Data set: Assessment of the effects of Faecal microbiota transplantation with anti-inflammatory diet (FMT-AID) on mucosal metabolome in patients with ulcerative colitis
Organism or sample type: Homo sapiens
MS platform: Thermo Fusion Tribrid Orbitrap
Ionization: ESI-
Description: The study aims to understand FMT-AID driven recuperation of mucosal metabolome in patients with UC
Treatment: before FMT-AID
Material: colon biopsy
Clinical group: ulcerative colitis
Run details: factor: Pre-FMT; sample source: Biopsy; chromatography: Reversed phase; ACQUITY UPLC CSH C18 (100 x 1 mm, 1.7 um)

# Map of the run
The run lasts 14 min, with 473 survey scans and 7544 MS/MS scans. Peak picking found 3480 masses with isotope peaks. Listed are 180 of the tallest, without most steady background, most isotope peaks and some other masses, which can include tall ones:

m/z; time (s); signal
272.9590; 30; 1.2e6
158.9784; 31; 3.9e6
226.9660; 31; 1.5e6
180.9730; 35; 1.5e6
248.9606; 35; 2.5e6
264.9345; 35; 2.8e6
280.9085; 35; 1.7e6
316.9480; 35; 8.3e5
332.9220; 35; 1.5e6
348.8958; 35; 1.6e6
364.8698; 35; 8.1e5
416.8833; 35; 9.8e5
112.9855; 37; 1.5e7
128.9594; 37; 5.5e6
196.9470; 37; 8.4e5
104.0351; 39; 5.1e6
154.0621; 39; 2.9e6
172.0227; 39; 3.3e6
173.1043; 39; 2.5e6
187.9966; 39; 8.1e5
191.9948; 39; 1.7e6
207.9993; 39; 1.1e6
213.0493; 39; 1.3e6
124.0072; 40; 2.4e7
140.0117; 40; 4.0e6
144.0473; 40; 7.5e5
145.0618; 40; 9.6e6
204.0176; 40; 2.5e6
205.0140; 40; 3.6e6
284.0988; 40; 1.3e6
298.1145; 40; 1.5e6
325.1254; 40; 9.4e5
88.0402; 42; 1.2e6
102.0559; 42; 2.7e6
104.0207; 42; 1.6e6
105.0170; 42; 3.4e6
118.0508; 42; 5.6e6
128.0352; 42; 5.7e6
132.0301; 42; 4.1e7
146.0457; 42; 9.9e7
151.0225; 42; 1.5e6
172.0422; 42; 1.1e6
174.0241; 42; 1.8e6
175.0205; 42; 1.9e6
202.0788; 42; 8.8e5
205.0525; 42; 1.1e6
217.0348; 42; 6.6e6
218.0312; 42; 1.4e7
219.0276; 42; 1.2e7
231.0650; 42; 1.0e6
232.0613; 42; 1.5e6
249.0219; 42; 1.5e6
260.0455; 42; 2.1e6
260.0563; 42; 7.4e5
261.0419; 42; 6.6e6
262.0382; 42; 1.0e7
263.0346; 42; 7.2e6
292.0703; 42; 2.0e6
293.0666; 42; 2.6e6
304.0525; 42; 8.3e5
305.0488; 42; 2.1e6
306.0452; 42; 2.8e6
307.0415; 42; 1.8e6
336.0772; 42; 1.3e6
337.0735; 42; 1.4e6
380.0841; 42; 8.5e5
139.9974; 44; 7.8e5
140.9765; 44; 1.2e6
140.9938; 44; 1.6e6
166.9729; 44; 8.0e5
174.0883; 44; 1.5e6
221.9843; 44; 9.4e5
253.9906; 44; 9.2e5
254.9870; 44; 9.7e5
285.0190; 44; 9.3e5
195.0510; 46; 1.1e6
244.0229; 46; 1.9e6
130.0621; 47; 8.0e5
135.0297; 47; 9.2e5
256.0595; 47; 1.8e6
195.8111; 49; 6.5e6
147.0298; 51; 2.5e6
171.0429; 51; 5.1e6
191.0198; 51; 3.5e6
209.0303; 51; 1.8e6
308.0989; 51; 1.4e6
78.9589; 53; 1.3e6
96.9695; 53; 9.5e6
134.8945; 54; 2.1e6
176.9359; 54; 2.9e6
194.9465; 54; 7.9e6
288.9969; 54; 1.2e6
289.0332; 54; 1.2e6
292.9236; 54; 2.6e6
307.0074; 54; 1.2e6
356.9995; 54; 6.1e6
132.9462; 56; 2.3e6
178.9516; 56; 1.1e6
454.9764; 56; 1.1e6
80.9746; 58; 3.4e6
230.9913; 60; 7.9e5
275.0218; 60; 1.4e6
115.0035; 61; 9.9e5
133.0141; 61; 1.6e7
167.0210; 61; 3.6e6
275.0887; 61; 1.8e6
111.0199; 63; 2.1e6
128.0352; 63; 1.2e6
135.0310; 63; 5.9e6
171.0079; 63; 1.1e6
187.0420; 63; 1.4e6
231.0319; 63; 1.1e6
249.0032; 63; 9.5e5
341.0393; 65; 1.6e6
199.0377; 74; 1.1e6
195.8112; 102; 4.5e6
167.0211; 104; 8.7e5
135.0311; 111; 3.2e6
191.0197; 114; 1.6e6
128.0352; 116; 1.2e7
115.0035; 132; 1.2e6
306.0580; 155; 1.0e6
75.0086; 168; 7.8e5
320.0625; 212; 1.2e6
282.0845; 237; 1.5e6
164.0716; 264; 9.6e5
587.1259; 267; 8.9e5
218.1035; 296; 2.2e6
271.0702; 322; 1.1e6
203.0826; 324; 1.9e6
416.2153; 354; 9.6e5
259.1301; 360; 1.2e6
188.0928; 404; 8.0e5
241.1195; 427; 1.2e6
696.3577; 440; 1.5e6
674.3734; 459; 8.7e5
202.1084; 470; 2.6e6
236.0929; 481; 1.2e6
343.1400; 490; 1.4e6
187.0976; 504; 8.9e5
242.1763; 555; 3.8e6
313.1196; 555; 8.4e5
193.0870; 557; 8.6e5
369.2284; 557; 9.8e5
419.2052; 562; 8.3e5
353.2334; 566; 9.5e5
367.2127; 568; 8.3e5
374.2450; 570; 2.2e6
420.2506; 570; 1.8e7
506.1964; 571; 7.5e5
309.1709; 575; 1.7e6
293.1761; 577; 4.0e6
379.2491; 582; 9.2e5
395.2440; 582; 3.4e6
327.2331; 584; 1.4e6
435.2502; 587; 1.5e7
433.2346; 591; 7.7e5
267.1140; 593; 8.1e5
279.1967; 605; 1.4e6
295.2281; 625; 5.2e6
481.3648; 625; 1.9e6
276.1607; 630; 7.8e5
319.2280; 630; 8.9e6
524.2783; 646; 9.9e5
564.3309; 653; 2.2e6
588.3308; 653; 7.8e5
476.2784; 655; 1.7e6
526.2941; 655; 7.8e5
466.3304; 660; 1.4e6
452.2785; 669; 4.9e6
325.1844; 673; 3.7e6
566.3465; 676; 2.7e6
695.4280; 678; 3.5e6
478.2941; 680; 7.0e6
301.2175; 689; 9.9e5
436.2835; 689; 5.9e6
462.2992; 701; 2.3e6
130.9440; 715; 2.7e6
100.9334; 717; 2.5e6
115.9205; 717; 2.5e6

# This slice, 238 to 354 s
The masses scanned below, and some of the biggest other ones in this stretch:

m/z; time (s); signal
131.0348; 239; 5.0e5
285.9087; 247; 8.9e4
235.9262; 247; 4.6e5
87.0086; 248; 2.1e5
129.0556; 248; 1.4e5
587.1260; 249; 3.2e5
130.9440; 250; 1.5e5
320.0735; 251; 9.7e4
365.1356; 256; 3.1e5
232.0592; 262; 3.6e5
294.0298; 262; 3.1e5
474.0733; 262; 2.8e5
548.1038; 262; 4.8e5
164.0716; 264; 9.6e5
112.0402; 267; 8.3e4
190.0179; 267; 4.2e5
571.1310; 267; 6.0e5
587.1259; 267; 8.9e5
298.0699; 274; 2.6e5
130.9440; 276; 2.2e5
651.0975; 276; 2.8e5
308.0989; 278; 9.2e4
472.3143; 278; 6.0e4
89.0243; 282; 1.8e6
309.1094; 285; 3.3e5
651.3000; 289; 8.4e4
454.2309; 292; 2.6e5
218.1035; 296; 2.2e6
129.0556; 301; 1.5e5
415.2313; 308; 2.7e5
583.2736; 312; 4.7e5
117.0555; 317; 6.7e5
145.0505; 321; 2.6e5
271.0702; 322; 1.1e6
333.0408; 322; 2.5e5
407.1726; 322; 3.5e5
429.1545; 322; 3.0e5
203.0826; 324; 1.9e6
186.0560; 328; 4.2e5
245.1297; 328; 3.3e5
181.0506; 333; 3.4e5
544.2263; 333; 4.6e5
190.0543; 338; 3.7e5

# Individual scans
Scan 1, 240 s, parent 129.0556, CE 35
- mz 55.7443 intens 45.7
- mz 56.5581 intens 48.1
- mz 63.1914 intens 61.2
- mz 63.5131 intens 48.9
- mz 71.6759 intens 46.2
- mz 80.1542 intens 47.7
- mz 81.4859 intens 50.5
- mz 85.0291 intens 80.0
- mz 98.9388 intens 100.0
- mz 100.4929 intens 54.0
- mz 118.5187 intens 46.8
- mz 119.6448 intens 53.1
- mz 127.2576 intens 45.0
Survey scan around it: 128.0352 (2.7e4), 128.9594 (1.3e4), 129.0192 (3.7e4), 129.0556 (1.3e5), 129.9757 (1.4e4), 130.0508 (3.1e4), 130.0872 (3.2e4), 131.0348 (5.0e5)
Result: Ion formula probably C6H9O3-. A better scan would help confirm this. Some main peaks are unassigned, so the spectrum may be mixed.

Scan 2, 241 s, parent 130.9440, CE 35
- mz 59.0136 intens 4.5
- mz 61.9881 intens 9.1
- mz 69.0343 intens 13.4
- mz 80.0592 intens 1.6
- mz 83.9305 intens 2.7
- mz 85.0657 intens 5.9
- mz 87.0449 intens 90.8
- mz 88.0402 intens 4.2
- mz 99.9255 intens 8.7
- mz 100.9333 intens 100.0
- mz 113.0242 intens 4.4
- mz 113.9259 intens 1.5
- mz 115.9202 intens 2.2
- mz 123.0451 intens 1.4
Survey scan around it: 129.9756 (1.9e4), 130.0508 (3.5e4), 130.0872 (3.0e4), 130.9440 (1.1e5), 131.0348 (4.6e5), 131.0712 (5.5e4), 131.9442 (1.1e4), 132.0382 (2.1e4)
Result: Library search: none. Formula: undetermined. Losses from the precursor: CH2O to 100.9333. The spectrum may be mixed.

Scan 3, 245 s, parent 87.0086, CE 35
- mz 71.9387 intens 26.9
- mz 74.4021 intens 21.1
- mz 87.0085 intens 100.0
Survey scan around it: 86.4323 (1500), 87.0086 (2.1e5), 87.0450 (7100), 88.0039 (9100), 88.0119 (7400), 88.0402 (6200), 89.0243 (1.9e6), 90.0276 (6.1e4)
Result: The ion is C3H3O3-. Possibly formed in the source.

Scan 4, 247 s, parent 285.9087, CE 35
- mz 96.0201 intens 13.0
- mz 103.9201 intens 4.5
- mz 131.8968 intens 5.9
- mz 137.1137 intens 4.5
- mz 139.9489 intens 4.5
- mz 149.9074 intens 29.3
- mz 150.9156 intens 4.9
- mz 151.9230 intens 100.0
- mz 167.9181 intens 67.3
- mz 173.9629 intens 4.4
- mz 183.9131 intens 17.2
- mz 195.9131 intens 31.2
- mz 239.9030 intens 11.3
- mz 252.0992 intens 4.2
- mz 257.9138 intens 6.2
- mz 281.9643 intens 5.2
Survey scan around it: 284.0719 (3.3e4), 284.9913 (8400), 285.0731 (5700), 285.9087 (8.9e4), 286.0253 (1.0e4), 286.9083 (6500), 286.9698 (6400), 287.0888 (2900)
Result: Reads as inorganic or metal-containing ion.

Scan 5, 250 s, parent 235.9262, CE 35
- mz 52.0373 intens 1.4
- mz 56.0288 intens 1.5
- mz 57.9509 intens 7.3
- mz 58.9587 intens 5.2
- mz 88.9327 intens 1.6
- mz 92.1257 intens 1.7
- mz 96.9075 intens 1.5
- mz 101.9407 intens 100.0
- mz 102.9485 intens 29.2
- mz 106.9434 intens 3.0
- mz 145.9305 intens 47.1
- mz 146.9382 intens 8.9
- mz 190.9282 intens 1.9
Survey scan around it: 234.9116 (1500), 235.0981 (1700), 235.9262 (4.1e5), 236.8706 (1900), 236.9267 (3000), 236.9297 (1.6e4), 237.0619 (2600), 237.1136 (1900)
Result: Reads as inorganic or metal-containing ion.

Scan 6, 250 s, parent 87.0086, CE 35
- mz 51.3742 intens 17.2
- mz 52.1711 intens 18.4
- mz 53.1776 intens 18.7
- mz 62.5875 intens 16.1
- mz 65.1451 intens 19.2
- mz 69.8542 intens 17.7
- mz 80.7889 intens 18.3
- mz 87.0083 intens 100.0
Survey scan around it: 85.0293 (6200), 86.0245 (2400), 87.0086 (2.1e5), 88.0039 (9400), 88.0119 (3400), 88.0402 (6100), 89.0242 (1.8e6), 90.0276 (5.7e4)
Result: Ion formula probably C3H3O3-. Possibly formed in the source. Some main peaks are unassigned, so the spectrum may be mixed.

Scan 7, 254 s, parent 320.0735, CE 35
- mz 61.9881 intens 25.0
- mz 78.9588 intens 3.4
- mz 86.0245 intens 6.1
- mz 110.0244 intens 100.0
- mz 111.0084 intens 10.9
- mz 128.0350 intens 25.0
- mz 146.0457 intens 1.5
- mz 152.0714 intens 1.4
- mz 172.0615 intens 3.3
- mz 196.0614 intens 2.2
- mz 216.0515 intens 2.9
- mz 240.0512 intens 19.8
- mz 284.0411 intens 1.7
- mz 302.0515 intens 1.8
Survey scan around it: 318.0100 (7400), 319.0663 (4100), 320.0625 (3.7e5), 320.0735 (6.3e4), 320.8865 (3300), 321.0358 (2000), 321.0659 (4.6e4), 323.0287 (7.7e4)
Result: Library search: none. Tentative formulas, best first: C10H14N3O9-, score 0.98. If C10H14N3O9-: assigned ions: 128.0350 C5H6NO3-, 111.0084 C5H3O3-, 110.0244 C5H4NO2-, 86.0245 C3H4NO2-. The spectrum may be mixed.

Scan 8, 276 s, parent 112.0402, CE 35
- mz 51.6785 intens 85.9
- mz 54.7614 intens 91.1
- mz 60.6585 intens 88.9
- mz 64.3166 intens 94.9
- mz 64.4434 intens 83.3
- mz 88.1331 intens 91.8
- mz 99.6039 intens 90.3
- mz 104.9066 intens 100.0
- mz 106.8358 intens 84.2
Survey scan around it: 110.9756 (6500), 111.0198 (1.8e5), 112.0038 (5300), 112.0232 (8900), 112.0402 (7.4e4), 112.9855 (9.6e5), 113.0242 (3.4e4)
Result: The ion is C5H6NO2-. Possibly formed in the source. Some main peaks are unassigned, so the spectrum may be mixed.

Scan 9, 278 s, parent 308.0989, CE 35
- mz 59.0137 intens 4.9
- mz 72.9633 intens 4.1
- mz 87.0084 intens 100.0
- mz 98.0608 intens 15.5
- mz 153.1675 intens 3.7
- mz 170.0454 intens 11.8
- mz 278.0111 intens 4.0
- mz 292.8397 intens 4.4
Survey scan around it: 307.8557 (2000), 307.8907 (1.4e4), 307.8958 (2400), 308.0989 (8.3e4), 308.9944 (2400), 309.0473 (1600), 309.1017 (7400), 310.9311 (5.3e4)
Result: [M-H]- of C11H19NO9; best candidate, uncertain: N-acetylneuraminate, CC(=O)NC1C(O)CC(O)(C(=O)O)OC1C(O)C(O)CO. Likely class: Organooxygen compounds.
Possible structures for C11H19NO9 [M-H]- (probability): N-acetylneuraminate, CC(=O)NC1C(O)CC(O)(C(=O)O)OC1C(O)C(O)CO (0.52); Aceneuramic acid, CC(=O)NC(C(O)CC(=O)C(=O)O)C(O)C(O)C(O)CO (0.08); something else (0.40)
Assigned peaks: 170.0454 C7H8NO4-; 98.0608 C5H8NO-; 87.0084 C3H3O3-; 59.0137 C2H3O2-

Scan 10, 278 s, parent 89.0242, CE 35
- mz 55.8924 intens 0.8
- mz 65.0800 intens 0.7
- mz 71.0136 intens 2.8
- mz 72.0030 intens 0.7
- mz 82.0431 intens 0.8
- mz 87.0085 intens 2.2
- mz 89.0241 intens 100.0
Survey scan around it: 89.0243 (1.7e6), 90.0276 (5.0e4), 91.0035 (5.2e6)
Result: The ion is C3H5O3-. A better scan would help confirm this.

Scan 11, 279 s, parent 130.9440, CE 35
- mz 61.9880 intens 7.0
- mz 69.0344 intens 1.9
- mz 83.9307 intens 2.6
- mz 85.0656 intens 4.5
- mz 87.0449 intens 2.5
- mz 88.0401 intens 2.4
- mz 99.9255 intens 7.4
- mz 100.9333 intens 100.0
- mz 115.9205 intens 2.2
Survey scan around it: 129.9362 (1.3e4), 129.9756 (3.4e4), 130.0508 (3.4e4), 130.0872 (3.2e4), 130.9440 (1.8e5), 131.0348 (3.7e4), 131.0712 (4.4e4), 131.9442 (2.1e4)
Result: Reads as inorganic or metal-containing ion.

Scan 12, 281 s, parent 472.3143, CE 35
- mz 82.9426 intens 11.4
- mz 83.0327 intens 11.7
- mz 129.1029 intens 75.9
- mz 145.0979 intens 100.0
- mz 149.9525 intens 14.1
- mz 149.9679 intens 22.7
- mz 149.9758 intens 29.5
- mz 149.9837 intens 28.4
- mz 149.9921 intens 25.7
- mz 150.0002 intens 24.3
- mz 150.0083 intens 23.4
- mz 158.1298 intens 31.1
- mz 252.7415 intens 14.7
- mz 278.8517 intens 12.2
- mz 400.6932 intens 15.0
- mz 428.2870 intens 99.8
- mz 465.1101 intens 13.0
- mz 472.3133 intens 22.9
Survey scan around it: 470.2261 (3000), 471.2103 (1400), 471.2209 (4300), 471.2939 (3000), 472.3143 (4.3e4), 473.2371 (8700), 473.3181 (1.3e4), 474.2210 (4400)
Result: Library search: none. Formula: undetermined.

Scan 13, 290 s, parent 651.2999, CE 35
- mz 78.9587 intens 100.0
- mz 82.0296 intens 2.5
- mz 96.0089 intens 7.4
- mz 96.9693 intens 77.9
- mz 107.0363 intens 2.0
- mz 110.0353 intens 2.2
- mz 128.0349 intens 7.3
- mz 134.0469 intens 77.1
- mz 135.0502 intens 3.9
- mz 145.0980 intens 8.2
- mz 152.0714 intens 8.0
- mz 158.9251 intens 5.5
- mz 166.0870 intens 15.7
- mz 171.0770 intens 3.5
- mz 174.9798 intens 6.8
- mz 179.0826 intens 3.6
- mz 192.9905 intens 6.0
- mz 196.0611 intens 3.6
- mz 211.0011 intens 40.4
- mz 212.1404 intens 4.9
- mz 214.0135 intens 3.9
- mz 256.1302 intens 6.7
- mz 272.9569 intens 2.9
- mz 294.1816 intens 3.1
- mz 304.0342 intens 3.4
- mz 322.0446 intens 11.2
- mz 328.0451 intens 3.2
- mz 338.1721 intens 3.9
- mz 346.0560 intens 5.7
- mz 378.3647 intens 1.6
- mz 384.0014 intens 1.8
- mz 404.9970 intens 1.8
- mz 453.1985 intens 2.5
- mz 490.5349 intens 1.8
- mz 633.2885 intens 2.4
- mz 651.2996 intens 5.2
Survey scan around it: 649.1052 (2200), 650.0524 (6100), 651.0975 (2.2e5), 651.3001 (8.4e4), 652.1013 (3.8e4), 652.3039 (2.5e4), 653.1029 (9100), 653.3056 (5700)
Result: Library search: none. Formula: undetermined. The spectrum may be mixed.

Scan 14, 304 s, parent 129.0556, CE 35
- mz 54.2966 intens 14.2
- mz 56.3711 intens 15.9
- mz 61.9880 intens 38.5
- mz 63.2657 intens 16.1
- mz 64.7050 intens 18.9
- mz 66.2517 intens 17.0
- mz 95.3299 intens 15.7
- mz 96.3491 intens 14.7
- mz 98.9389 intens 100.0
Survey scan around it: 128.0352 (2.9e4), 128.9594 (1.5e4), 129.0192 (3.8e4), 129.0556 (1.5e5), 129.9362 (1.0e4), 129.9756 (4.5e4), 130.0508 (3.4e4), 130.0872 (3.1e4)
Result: Ion formula probably C6H9O3-. A better scan would help confirm this. Some main peaks are unassigned, so the spectrum may be mixed.

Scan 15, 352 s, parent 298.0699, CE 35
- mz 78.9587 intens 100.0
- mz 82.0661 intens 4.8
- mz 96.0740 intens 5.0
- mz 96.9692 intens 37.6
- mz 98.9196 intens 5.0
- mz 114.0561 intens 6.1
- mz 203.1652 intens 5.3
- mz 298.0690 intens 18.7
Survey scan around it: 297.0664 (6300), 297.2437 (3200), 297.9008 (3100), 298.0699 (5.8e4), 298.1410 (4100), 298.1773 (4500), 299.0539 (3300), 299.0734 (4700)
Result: The ion is C9H17NO8P-. Likely class: Carboxylic acids and derivatives.
Assigned peaks: 298.0690 C9H17NO8P- precursor; 114.0561 C5H8NO2-; 96.9692 H2O4P-; 82.0661 C5H8N-; 78.9587 O3P-

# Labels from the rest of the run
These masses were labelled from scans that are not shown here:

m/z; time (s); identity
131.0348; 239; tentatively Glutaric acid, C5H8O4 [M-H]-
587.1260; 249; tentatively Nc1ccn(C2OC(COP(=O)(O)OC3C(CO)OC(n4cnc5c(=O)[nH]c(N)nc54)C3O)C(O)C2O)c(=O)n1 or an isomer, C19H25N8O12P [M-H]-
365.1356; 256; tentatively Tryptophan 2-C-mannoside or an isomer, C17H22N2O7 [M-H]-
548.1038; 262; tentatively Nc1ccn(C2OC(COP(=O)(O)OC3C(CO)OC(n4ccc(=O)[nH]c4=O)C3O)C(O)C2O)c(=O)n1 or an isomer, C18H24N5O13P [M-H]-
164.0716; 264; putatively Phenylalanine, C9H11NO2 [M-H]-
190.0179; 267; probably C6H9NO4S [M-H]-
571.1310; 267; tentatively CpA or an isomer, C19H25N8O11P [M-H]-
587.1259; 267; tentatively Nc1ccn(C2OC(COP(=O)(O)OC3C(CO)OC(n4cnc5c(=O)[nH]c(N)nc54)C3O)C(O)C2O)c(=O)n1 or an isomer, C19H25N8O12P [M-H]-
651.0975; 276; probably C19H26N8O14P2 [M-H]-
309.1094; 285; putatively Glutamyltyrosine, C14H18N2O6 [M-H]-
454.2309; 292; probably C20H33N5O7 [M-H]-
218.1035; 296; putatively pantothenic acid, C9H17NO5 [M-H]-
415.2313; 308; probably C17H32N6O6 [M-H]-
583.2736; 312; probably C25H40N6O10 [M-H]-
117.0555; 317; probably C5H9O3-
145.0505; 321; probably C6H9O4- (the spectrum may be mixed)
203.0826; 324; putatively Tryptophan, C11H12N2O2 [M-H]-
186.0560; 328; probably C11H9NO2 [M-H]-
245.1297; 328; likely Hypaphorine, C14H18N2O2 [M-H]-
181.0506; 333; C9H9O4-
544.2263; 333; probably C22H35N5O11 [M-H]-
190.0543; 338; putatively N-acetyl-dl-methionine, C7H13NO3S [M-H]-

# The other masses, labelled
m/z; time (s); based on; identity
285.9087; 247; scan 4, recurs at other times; probably an inorganic or metal-containing ion (perhaps background, or a peak's tail)
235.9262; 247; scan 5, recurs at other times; probably an inorganic or metal-containing ion (perhaps background, or a peak's tail)
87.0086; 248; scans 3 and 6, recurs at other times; probably C3H3O3- (perhaps background, or a peak's tail)
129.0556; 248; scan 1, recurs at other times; tentatively C6H9O3- (the spectrum may be mixed) (perhaps background, or a peak's tail)
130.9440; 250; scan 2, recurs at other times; unknown (perhaps background, or a peak's tail)
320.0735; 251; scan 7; unknown
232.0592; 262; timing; probably [M-H+HCOONa]- of the molecule that gives 164.0716 (putatively Phenylalanine)
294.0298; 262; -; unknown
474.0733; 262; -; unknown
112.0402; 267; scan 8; probably C5H6NO2- (the spectrum may be mixed)
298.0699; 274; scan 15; C9H17NO8P-
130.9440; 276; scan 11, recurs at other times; probably an inorganic or metal-containing ion (perhaps background, or a peak's tail)
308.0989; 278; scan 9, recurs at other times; tentatively N-acetylneuraminate, C11H19NO9 [M-H]- (perhaps background, or a peak's tail)
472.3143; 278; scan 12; unknown
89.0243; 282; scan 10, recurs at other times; probably C3H5O3- (perhaps background, or a peak's tail)
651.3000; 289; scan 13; unknown
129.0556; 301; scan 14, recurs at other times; tentatively C6H9O3- (the spectrum may be mixed) (perhaps background, or a peak's tail)
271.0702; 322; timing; probably [M-H+HCOONa]- of the molecule that gives 203.0826 (putatively Tryptophan)
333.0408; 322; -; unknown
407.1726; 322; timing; probably [2M-H]- of the molecule that gives 203.0826 (putatively Tryptophan)
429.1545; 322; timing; probably [2M+Na-2H]- of the molecule that gives 203.0826 (putatively Tryptophan)

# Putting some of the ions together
- At 264 s, 2 masses probably come from one molecule, putatively Phenylalanine (C9H11NO2): 164.0716 [M-H]- and 232.0592 [M-H+HCOONa]-.
- At 324 s, 4 masses probably come from one molecule, putatively Tryptophan (C11H12N2O2): 203.0826 [M-H]-, 271.0702 [M-H+HCOONa]-, 407.1726 [2M-H]- and 429.1545 [2M+Na-2H]-.